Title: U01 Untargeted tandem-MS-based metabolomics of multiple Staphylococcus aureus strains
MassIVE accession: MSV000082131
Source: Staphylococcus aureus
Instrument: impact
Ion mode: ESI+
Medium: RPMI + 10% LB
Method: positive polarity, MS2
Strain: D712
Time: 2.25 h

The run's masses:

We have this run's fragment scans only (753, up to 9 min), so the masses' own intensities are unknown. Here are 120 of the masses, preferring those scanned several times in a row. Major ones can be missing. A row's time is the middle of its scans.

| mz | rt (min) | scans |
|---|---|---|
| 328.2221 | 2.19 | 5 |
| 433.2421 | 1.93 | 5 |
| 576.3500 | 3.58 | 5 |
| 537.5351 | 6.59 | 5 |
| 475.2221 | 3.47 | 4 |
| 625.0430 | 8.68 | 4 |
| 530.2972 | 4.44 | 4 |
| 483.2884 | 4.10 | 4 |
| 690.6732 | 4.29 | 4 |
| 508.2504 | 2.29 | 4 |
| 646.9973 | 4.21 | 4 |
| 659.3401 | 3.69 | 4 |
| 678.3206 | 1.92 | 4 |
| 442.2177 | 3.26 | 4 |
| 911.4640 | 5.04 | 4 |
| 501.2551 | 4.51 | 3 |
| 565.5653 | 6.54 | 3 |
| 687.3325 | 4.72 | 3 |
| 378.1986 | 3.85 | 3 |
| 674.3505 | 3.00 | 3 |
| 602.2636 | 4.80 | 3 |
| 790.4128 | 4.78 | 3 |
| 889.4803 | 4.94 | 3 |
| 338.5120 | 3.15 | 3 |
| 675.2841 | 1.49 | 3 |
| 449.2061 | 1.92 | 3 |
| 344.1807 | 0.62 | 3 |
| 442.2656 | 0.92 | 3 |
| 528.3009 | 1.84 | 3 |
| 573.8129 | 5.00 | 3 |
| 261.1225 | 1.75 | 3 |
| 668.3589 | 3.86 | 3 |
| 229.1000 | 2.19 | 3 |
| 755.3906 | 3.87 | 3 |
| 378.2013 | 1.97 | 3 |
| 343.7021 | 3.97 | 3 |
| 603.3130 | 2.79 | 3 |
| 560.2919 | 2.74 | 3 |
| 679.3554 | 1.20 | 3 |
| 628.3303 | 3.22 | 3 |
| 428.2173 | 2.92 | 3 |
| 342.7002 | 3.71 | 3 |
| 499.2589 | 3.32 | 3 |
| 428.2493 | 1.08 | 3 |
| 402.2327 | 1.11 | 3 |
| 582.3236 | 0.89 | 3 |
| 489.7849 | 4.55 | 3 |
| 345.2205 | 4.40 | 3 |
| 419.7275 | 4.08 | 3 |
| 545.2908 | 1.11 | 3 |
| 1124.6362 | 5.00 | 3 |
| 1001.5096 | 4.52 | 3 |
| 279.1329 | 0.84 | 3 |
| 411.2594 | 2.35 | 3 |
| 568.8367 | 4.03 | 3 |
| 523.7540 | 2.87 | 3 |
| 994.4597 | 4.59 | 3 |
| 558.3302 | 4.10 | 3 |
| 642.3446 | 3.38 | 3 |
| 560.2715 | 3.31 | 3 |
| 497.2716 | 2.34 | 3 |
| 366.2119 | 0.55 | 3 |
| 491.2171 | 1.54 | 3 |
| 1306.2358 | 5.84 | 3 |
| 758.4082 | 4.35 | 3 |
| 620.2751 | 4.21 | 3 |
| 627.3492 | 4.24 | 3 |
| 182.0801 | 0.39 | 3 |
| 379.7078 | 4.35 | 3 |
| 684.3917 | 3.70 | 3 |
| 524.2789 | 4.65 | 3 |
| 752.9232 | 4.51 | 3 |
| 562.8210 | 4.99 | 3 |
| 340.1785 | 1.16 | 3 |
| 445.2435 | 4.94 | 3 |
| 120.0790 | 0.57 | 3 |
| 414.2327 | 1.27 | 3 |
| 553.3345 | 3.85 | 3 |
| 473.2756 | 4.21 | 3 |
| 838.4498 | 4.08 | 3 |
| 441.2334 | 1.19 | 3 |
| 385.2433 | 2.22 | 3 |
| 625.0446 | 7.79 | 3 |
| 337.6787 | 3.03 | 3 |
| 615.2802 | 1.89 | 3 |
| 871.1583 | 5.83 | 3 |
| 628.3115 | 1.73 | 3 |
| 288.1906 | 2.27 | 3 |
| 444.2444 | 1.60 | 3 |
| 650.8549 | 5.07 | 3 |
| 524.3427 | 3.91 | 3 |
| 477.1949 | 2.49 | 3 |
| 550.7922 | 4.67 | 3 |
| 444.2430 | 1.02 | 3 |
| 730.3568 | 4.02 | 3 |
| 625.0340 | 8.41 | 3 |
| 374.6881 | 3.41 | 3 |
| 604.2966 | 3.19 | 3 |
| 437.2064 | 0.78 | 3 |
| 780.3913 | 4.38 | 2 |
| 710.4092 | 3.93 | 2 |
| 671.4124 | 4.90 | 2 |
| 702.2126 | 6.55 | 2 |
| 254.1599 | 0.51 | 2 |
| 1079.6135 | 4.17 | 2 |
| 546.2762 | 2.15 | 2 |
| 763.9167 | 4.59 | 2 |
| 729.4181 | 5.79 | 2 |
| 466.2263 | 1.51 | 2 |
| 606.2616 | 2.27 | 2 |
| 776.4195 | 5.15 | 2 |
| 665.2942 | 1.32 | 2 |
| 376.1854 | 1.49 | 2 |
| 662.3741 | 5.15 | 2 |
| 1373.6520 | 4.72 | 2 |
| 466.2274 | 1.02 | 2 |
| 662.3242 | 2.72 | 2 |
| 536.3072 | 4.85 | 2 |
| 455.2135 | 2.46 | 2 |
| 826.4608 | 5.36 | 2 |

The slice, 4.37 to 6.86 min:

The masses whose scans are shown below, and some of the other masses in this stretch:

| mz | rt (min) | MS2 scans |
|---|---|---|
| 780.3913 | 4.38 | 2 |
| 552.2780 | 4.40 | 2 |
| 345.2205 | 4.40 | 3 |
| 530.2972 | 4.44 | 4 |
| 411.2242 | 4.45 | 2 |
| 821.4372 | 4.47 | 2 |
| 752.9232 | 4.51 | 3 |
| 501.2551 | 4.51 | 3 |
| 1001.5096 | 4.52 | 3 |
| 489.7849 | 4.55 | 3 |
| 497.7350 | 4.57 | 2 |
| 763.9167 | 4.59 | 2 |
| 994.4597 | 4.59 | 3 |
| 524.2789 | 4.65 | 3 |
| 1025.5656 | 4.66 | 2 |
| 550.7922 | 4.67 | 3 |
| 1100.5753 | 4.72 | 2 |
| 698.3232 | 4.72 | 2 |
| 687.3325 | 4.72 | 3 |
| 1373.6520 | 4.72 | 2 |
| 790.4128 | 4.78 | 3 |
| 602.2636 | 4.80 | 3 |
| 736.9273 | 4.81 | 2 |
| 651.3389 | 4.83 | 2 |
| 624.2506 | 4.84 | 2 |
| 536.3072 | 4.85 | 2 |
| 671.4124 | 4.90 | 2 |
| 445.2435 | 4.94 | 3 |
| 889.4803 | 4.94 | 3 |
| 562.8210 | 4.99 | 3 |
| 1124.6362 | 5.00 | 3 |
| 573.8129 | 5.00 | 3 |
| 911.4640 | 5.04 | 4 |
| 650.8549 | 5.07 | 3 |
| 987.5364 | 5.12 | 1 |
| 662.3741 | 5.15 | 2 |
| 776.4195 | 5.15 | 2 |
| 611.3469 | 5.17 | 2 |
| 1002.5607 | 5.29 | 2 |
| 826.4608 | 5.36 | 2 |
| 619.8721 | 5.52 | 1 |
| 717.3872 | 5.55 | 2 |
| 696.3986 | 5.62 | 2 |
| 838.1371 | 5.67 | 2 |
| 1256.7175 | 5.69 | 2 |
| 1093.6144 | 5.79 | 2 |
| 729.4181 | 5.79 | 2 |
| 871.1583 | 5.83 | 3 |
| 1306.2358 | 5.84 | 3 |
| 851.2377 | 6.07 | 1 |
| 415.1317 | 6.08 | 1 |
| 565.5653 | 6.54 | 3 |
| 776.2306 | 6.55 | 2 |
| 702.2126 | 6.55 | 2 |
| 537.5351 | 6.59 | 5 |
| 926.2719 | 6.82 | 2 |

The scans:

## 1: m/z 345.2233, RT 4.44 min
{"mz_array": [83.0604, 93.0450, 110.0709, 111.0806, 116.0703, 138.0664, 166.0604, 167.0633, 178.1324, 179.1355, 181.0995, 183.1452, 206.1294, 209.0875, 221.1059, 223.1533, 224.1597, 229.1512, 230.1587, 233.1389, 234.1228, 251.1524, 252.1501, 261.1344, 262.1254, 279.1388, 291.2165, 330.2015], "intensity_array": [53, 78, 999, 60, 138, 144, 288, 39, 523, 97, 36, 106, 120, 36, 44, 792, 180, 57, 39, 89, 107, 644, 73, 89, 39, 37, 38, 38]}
Low-mass fragments fit 116.0703 C5H10NO2+, 83.0604 C4H7N2+.

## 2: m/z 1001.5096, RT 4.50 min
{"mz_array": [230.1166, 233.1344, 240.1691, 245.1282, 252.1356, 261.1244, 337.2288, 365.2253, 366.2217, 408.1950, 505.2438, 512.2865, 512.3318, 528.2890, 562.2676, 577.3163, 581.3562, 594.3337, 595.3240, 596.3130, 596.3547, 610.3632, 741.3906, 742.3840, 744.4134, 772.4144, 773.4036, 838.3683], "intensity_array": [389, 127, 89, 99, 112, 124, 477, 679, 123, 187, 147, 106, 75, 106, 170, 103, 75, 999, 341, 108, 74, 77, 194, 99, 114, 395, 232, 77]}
Best ion formula, uncertain: C50H69N10O12+. This scan alone may not settle the call. Confidence 0.79.
Possible structures for C50H68N10O12 [M+H]+ (probability):
CCC(C)C(NC(=O)C1CCCN1C(=O)CNC(=O)C1CCCN1C(=O)C(Cc1ccccc1)NC(=O)C1CCCN1C(=O)C(N)Cc1ccc(O)cc1)C(=O)N1CCCC1C(=O)NC(CC(N)=O)C(=O)O (27%)
none of these (73%)
Peaks:
m/z 230.1166 C14H16NO2+
m/z 233.1344 C7H17N6O3+
m/z 240.1691 C12H22N3O2+
m/z 245.1282 C14H17N2O2+

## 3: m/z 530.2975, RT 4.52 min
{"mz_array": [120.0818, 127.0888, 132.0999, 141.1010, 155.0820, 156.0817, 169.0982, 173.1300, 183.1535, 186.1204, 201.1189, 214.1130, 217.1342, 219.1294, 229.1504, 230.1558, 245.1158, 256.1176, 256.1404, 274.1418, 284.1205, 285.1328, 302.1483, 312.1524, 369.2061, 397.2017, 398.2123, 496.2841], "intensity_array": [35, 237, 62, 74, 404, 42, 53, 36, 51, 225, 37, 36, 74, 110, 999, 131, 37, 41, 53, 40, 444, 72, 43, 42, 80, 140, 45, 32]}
[M+H]+ of C27H39N5O6; a weak lead is CCC(C)C(NC(=O)C1CCCN1C(=O)C(Cc1ccccc1)NC(=O)C1CCCN1C(=O)CN)C(=O)O or something close to it. Confidence 0.51. Class: Polypeptides.
Possible structures for C27H39N5O6 [M+H]+ (probability):
CCC(C)C(NC(=O)C1CCCN1C(=O)C(Cc1ccccc1)NC(=O)C1CCCN1C(=O)CN)C(=O)O (29%)
CC(C)CC(NC(=O)C1CCCN1C(=O)C(Cc1ccccc1)NC(=O)C1CCCN1C(=O)CN)C(=O)O (17%)
none of these (54%)
Peaks:
m/z 141.1010 C7H13N2O+
m/z 155.0820 C7H11N2O2+
m/z 217.1342 C13H17N2O+
m/z 274.1418 C16H20NO3+
m/z 284.1205 C12H18N3O5+
m/z 302.1483 C16H20N3O3+
m/z 312.1524 C14H22N3O5+

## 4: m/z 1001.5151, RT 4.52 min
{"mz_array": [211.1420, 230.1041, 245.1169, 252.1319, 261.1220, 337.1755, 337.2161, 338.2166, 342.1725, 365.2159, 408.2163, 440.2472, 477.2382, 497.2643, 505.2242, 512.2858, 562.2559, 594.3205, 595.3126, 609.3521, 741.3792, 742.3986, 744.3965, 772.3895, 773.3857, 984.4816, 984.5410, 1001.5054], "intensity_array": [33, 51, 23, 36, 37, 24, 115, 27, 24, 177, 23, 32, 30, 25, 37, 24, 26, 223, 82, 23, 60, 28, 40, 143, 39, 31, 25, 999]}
Likely formula C50H68N10O12 ([M+H]+, ion C50H69N10O12+). This scan alone may not settle the call. Confidence 0.87.
Possible structures for C50H68N10O12 [M+H]+ (probability):
CCC(C)C(NC(=O)C1CCCN1C(=O)CNC(=O)C1CCCN1C(=O)C(Cc1ccccc1)NC(=O)C1CCCN1C(=O)C(N)Cc1ccc(O)cc1)C(=O)N1CCCC1C(=O)NC(CC(N)=O)C(=O)O (31%)
none of these (69%)
Peaks:
m/z 245.1169 C15H17O3+
m/z 261.1220 C14H17N2O3+
m/z 984.4816 C50H66N9O12+ loss of NH3
m/z 1001.5054 C50H69N10O12+ (precursor)

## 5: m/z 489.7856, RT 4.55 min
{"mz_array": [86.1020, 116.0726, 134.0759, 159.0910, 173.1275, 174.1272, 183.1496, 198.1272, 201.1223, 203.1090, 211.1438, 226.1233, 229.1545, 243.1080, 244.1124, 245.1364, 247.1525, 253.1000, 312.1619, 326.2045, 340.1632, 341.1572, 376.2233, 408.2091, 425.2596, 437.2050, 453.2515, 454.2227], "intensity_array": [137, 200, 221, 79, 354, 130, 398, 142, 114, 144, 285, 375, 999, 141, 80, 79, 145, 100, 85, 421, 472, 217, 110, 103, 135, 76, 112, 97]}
Low-mass fragments fit 174.1272 C12H16N+.

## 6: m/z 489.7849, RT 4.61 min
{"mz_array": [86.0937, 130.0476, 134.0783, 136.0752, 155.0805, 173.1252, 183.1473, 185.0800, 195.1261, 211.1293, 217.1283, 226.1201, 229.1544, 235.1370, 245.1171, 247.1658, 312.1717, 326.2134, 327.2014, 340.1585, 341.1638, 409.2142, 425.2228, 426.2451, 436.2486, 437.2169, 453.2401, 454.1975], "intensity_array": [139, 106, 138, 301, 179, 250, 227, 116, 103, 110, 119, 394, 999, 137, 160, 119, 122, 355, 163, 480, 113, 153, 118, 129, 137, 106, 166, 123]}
Unassigned.

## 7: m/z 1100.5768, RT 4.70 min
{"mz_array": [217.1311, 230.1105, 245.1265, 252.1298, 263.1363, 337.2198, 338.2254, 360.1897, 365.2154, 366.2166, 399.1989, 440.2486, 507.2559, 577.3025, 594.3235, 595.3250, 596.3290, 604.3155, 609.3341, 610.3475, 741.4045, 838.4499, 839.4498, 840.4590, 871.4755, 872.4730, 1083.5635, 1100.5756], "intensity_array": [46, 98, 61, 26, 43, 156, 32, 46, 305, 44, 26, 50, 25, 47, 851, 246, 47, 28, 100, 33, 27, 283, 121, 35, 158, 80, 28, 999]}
Ion formula C55H78N11O13+; adduct and structure open. Confidence 0.98.

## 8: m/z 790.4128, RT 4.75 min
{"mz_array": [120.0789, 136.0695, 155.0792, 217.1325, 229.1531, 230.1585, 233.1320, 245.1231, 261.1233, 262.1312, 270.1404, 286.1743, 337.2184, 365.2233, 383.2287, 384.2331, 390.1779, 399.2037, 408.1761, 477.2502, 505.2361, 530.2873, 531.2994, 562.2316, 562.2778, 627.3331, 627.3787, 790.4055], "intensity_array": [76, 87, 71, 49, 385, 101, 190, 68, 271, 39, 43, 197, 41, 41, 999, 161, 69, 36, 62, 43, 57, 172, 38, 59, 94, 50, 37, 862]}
[M+H]+ of C41H55N7O9; a weak lead is CCC(C)C(NC(=O)C1CCCN1C(=O)CNC(=O)C1CCCN1C(=O)C(Cc1ccccc1)NC(=O)C1CCCN1C(=O)C(N)Cc1ccc(O)cc1)C(=O)O or something close to it. Confidence 0.70.
Peaks:
m/z 120.0789 C8H10N+
m/z 217.1325 C13H17N2O+
m/z 229.1531 C11H21N2O3+
m/z 233.1320 C18H17+
m/z 245.1231 C9H17N4O4+
m/z 261.1233 C14H17N2O3+
m/z 270.1404 C7H20N5O6+
m/z 562.2316 C29H32N5O7+
m/z 790.4055 C41H56N7O9+ (precursor)

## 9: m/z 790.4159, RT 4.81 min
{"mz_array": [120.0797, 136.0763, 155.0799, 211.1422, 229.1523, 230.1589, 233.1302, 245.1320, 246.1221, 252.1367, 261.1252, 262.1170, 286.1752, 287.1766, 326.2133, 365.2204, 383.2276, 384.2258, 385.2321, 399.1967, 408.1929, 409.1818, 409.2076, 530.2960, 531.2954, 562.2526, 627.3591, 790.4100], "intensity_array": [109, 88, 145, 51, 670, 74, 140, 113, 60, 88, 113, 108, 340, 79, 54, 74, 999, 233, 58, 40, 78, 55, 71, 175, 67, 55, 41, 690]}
Likely CCC(C)C(NC(=O)C1CCCN1C(=O)CNC(=O)C1CCCN1C(=O)C(Cc1ccccc1)NC(=O)C1CCCN1C(=O)C(N)Cc1ccc(O)cc1)C(=O)O or a close isomer (C41H55N7O9, [M+H]+). Confidence 0.70.
Peaks:
m/z 120.0797 C8H10N+
m/z 136.0763 C8H10NO+
m/z 155.0799 C7H11N2O2+
m/z 211.1422 C11H19N2O2+
m/z 229.1523 C11H21N2O3+
m/z 230.1589 C9H20N5O2+
m/z 233.1302 C18H17+
m/z 245.1320 C19H17+
m/z 246.1221 C13H16N3O2+
m/z 252.1367 C17H18NO+
m/z 261.1252 C19H17O+
m/z 262.1170 C13H16N3O3+
m/z 365.2204 C23H29N2O2+
m/z 384.2258 C22H30N3O3+
m/z 790.4100 C41H56N7O9+ (precursor)

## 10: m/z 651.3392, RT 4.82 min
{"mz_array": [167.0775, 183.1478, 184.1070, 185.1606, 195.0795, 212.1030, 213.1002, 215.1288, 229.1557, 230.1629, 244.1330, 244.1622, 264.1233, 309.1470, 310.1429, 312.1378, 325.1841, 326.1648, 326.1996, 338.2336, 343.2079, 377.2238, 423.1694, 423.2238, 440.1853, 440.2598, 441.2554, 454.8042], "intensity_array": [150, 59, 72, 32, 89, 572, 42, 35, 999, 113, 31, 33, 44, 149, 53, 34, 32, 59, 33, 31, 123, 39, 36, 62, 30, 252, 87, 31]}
Likely formula C30H46N6O10 ([M+H]+, ion C30H47N6O10+). This scan alone may not settle the call. Confidence 0.79.
Peaks:
m/z 183.1478 C10H19N2O+
m/z 184.1070 C8H14N3O2+
m/z 195.0795 C14H11O+
m/z 212.1030 C9H14N3O3+
m/z 213.1002 C13H13N2O+
m/z 230.1629 C14H20N3+
m/z 310.1429 C19H20NO3+

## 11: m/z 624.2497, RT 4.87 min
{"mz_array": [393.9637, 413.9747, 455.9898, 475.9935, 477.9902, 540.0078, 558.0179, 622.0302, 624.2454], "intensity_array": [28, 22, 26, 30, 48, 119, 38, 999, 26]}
Best ion formula, uncertain: C29H39N5NaO7S+. This ion alone may not settle the call. Some main peaks are unassigned, so the spectrum may be mixed.

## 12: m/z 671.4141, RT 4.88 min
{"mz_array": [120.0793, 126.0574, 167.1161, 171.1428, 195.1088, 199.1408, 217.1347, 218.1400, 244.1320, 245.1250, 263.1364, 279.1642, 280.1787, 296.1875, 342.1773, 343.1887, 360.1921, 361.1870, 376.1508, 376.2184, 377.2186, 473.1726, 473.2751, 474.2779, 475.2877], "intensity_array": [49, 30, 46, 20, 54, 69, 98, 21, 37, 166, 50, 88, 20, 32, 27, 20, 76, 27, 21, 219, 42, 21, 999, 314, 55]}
[M+H]+ of C35H54N6O7; a weak lead is CC(C)CC(NC(=O)C(Cc1ccccc1)NC(=O)C1CCCN1C(=O)C1CCCN1C(=O)C(NC(=O)C(N)C(C)C)C(C)C)C(=O)O or something close to it. Confidence 0.57.
Peaks:
m/z 120.0793 C8H10N+
m/z 167.1161 C9H15N2O+
m/z 195.1088 C5H15N4O4+
m/z 279.1642 C10H23N4O5+
m/z 473.2751 C25H37N4O5+ loss of C10H18N2O2

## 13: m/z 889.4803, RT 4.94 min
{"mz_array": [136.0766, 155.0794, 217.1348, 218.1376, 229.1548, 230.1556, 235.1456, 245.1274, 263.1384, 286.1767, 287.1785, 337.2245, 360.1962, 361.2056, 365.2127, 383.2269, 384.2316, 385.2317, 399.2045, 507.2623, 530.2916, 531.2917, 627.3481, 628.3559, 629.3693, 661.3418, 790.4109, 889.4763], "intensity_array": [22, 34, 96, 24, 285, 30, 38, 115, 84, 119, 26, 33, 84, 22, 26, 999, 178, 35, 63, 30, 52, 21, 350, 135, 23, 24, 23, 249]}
[M+H]+ of C46H64N8O10; a weak lead is CCC(C)C(NC(=O)C1CCCN1C(=O)CNC(=O)C1CCCN1C(=O)C(Cc1ccccc1)NC(=O)C1CCCN1C(=O)C(Cc1ccc(O)cc1)NC(=O)C(N)C(C)C)C(=O)O or something close to it. Confidence 0.51.
Possible structures for C46H64N8O10 [M+H]+ (probability):
CCC(C)C(NC(=O)C1CCCN1C(=O)CNC(=O)C1CCCN1C(=O)C(Cc1ccccc1)NC(=O)C1CCCN1C(=O)C(Cc1ccc(O)cc1)NC(=O)C(N)C(C)C)C(=O)O (38%)
none of these (62%)
Peaks:
m/z 229.1548 C11H21N2O3+
m/z 245.1274 C14H17N2O2+
m/z 263.1384 C14H19N2O3+
m/z 889.4763 C46H65N8O10+ (precursor)

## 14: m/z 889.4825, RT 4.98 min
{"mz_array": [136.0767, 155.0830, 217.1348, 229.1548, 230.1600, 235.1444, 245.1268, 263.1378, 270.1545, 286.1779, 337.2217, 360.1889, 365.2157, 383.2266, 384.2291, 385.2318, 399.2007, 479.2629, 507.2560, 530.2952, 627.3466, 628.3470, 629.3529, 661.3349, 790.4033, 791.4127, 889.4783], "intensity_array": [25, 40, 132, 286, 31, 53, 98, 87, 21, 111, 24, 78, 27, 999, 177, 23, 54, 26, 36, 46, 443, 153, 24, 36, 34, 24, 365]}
[M+H]+ of C46H64N8O10; a weak lead is CCC(C)C(NC(=O)C1CCCN1C(=O)CNC(=O)C1CCCN1C(=O)C(Cc1ccccc1)NC(=O)C1CCCN1C(=O)C(Cc1ccc(O)cc1)NC(=O)C(N)C(C)C)C(=O)O or something close to it. Confidence 0.51. Class: Carboxylic acids and derivatives.
Possible structures for C46H64N8O10 [M+H]+ (probability):
CCC(C)C(NC(=O)C1CCCN1C(=O)CNC(=O)C1CCCN1C(=O)C(Cc1ccccc1)NC(=O)C1CCCN1C(=O)C(Cc1ccc(O)cc1)NC(=O)C(N)C(C)C)C(=O)O (38%)
none of these (62%)
Peaks:
m/z 229.1548 C11H21N2O3+
m/z 235.1444 C13H19N2O2+
m/z 245.1268 C14H17N2O2+
m/z 263.1378 C14H19N2O3+
m/z 889.4783 C46H65N8O10+ (precursor)

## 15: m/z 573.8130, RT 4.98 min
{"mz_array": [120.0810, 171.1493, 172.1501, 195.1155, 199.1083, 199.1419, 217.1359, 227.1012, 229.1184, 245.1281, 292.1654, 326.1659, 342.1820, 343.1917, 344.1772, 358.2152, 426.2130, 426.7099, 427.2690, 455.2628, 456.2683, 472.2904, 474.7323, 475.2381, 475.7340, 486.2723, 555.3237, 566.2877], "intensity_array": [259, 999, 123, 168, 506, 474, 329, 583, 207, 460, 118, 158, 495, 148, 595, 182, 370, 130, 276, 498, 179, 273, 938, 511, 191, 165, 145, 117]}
Low-mass fragments fit 171.1493 C9H19N2O+, 120.0810 C8H10N+. Commonly read as 120.0810 (phenylalanine immonium), though other structures fit.

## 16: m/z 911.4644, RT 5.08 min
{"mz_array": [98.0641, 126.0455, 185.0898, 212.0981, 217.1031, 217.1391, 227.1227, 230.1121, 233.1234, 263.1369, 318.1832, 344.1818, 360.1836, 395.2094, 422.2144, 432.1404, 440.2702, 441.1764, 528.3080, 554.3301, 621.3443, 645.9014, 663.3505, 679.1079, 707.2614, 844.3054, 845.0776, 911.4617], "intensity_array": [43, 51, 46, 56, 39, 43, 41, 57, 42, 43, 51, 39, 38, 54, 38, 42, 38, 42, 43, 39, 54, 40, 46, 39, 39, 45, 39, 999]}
Likely formula C46H64N8O10 ([M+Na]+, ion C46H64N8NaO10+). Confidence 0.87. Class: Carboxylic acids and derivatives. This ion alone may not settle the call.
Peaks:
m/z 707.2614 C37H40N4NaO9+
m/z 911.4617 C46H64N8NaO10+ (precursor)

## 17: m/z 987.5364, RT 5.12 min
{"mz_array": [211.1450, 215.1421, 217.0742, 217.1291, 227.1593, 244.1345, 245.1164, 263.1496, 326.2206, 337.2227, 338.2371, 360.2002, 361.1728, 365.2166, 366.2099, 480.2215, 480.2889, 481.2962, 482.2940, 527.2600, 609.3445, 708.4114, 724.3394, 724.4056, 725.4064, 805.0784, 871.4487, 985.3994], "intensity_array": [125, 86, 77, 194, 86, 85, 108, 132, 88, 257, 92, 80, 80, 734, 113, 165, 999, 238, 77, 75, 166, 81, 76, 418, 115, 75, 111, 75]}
Best ion formula, uncertain: C51H72N9O11+. What was isolated is the M+1 isotope of that ion. Confidence 0.64.

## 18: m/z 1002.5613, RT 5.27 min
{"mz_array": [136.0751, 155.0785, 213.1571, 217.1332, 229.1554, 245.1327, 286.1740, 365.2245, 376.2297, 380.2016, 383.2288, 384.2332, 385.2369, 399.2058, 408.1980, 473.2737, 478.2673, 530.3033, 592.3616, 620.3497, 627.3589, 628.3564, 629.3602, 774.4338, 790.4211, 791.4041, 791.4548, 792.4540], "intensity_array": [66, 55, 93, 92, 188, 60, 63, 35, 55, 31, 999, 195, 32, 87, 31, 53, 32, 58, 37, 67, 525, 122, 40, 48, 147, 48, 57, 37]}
Likely formula C52H75N9O11 ([M+H]+, ion C52H76N9O11+). Confidence 0.87.
Peaks:
m/z 136.0751 C8H10NO+
m/z 217.1332 C13H17N2O+

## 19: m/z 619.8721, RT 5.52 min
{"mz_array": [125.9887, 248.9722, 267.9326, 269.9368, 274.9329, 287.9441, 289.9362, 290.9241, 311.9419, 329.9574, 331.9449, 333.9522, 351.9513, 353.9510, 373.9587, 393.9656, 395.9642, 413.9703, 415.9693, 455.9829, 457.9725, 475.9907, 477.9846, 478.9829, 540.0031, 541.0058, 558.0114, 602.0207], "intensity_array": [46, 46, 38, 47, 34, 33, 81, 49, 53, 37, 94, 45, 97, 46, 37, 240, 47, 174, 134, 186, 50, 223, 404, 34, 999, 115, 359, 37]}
Reads as inorganic or metal-containing ion. Confidence 0.80.

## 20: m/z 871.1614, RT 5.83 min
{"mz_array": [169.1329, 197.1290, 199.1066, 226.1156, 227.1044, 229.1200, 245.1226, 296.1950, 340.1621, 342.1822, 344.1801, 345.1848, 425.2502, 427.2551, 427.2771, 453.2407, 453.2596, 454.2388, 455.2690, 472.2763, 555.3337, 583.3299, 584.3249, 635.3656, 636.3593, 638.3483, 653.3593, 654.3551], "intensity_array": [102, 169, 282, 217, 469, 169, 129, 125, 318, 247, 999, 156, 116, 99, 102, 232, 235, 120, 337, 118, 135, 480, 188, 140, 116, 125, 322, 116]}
Unknown.

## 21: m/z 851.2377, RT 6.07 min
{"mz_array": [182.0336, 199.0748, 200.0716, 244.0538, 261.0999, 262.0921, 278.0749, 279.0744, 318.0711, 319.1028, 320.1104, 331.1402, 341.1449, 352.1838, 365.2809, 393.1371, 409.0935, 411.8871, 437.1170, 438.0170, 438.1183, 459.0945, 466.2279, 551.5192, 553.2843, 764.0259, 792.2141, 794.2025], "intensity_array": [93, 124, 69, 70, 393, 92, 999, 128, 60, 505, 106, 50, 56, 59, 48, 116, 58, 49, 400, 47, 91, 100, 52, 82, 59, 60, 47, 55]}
[2M+Na]+ of C21H22N2O5S; best candidate, uncertain: nafcillin, CCOc1ccc2ccccc2c1C(O)=NC1C(=O)N2C1SC(C)(C)C2C(=O)O. This ion alone may not settle the call. Confidence 0.53.
Peaks:
m/z 794.2025 C41H41NNaO10S2+ loss of CH3N3

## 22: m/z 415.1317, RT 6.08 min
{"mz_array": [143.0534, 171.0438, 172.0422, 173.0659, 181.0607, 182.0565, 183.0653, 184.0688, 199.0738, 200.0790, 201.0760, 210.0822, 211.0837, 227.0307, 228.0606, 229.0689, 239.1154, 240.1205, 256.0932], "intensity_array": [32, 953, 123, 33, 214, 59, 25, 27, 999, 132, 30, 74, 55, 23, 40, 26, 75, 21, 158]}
Appears at about the same time as scan 21, and the two masses fit one molecule, C21H22N2O5S, as [2M+Na]+ there and [M+H]+ here. [M+H]+, C21H22N2O5S, CCOc1ccc2ccccc2c1C(=O)NC1C(=O)N2C1SC(C)(C)C2C(=O)O, nafcillin [level 2].
Peaks:
m/z 172.0422 C7H10NO2S+
m/z 181.0607 C8H9N2O3+
m/z 239.1154 C15H15N2O+ loss of C6H8O4S

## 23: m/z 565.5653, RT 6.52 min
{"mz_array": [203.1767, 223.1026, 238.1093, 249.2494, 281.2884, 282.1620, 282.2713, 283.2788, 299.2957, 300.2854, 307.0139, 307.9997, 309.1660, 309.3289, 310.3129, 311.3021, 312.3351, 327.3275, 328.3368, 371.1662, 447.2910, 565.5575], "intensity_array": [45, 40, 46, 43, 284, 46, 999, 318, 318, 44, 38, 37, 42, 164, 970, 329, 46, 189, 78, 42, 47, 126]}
Ion formula C36H73N2O2+; adduct and structure open. This scan alone may not settle the call.

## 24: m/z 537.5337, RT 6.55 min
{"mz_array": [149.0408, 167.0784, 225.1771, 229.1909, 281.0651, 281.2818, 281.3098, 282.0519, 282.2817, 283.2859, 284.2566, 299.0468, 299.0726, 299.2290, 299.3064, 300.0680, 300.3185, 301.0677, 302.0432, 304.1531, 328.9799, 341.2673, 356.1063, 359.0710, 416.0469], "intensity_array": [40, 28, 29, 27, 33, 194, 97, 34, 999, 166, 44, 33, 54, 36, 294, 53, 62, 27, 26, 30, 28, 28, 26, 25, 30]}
Best ion formula, uncertain: C34H69N2O2+.

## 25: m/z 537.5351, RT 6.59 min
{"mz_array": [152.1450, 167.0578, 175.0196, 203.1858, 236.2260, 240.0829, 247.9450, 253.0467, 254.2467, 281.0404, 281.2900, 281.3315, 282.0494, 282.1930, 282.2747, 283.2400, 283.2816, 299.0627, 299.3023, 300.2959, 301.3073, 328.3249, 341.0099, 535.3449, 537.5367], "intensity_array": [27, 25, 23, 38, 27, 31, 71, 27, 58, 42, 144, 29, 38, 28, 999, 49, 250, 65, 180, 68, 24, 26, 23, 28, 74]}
Ion formula C34H69N2O2+; adduct and structure open. This scan alone may not settle the call. Some main peaks are unassigned, so the spectrum may be mixed.

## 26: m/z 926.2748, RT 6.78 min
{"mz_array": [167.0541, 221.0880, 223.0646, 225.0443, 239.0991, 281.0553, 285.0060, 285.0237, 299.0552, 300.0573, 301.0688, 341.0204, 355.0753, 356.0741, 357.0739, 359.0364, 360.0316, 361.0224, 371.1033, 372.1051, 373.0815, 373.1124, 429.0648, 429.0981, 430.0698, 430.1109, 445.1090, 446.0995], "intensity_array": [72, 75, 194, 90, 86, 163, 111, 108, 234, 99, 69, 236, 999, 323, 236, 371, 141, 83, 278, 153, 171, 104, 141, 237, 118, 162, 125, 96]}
Reads as siloxane background ion. This scan alone may not settle the call. Confidence 0.91.

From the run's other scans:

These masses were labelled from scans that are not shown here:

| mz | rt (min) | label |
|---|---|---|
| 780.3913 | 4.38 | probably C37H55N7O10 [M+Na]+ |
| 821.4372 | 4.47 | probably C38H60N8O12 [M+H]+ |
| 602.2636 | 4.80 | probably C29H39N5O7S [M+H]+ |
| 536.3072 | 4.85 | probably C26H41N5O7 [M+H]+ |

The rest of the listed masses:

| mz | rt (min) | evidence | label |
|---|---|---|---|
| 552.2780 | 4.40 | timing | probably [M+Na]+ of the molecule that gives 530.2972 (C27H39N5O6) |
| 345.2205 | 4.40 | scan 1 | unknown |
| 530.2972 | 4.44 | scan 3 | tentatively CCC(C)C(NC(=O)C1CCCN1C(=O)C(Cc1ccccc1)NC(=O)C1CCCN1C(=O)CN)C(=O)O or an isomer, C27H39N5O6 [M+H]+ |
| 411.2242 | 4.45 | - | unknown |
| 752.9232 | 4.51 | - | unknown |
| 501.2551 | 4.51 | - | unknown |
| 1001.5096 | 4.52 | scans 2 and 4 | probably C50H68N10O12 [M+H]+ |
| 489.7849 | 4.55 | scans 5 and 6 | unknown |
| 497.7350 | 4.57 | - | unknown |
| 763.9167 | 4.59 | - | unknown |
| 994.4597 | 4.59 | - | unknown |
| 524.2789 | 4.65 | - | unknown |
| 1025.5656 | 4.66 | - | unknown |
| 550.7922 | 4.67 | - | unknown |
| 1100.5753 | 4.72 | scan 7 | C55H78N11O13+ |
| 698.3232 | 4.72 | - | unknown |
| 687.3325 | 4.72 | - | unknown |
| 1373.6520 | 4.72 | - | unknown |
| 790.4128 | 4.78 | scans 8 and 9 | likely CCC(C)C(NC(=O)C1CCCN1C(=O)CNC(=O)C1CCCN1C(=O)C(Cc1ccccc1)NC(=O)C1CCCN1C(=O)C(N)Cc1ccc(O)cc1)C(=O)O or an isomer, C41H55N7O9 [M+H]+ |
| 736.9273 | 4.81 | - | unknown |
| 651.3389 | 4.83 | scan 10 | probably C30H46N6O10 [M+H]+ |
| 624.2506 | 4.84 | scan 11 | tentatively C29H39N5NaO7S+ (the spectrum may be mixed) |
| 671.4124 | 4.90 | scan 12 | tentatively CC(C)CC(NC(=O)C(Cc1ccccc1)NC(=O)C1CCCN1C(=O)C1CCCN1C(=O)C(NC(=O)C(N)C(C)C)C(C)C)C(=O)O or an isomer, C35H54N6O7 [M+H]+ |
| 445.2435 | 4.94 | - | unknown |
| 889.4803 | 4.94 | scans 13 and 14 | tentatively CCC(C)C(NC(=O)C1CCCN1C(=O)CNC(=O)C1CCCN1C(=O)C(Cc1ccccc1)NC(=O)C1CCCN1C(=O)C(Cc1ccc(O)cc1)NC(=O)C(N)C(C)C)C(=O)O or an isomer, C46H64N8O10 [M+H]+ |
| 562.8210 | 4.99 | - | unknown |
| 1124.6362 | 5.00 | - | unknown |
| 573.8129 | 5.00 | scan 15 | unknown |
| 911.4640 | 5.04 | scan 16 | probably C46H64N8O10 [M+Na]+ |
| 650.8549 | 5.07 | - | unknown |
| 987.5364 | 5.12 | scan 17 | perhaps an isotope peak of C51H72N9O11+ |
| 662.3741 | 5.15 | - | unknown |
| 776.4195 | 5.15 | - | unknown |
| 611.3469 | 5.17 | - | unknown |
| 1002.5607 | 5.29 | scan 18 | probably C52H75N9O11 [M+H]+ |
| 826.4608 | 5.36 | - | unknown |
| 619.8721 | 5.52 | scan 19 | probably an inorganic or metal-containing ion |
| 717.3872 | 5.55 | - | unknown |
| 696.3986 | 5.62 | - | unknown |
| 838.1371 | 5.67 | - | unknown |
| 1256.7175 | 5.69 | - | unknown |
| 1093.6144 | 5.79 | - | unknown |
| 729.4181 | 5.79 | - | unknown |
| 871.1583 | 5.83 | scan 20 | unknown |
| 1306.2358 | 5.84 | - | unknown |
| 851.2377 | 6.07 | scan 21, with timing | probably [2M+Na]+ of the molecule that gives 415.1317 (putatively nafcillin) |
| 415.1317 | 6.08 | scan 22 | putatively nafcillin, C21H22N2O5S [M+H]+ |
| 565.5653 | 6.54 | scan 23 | probably C36H73N2O2+ |
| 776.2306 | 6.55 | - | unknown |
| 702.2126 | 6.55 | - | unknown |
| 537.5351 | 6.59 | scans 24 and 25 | tentatively C34H69N2O2+ |
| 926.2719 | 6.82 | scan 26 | probably a siloxane background ion |

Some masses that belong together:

- At 4.44 min, 2 masses probably come from one molecule, tentatively CCC(C)C(NC(=O)C1CCCN1C(=O)C(Cc1ccccc1)NC(=O)C1CCCN1C(=O)CN)C(=O)O or an isomer (C27H39N5O6): 530.2972 [M+H]+ and 552.2780 [M+Na]+.
- At 6.08 min, 2 masses probably come from one molecule, putatively nafcillin (C21H22N2O5S): 415.1317 [M+H]+ and 851.2377 [2M+Na]+.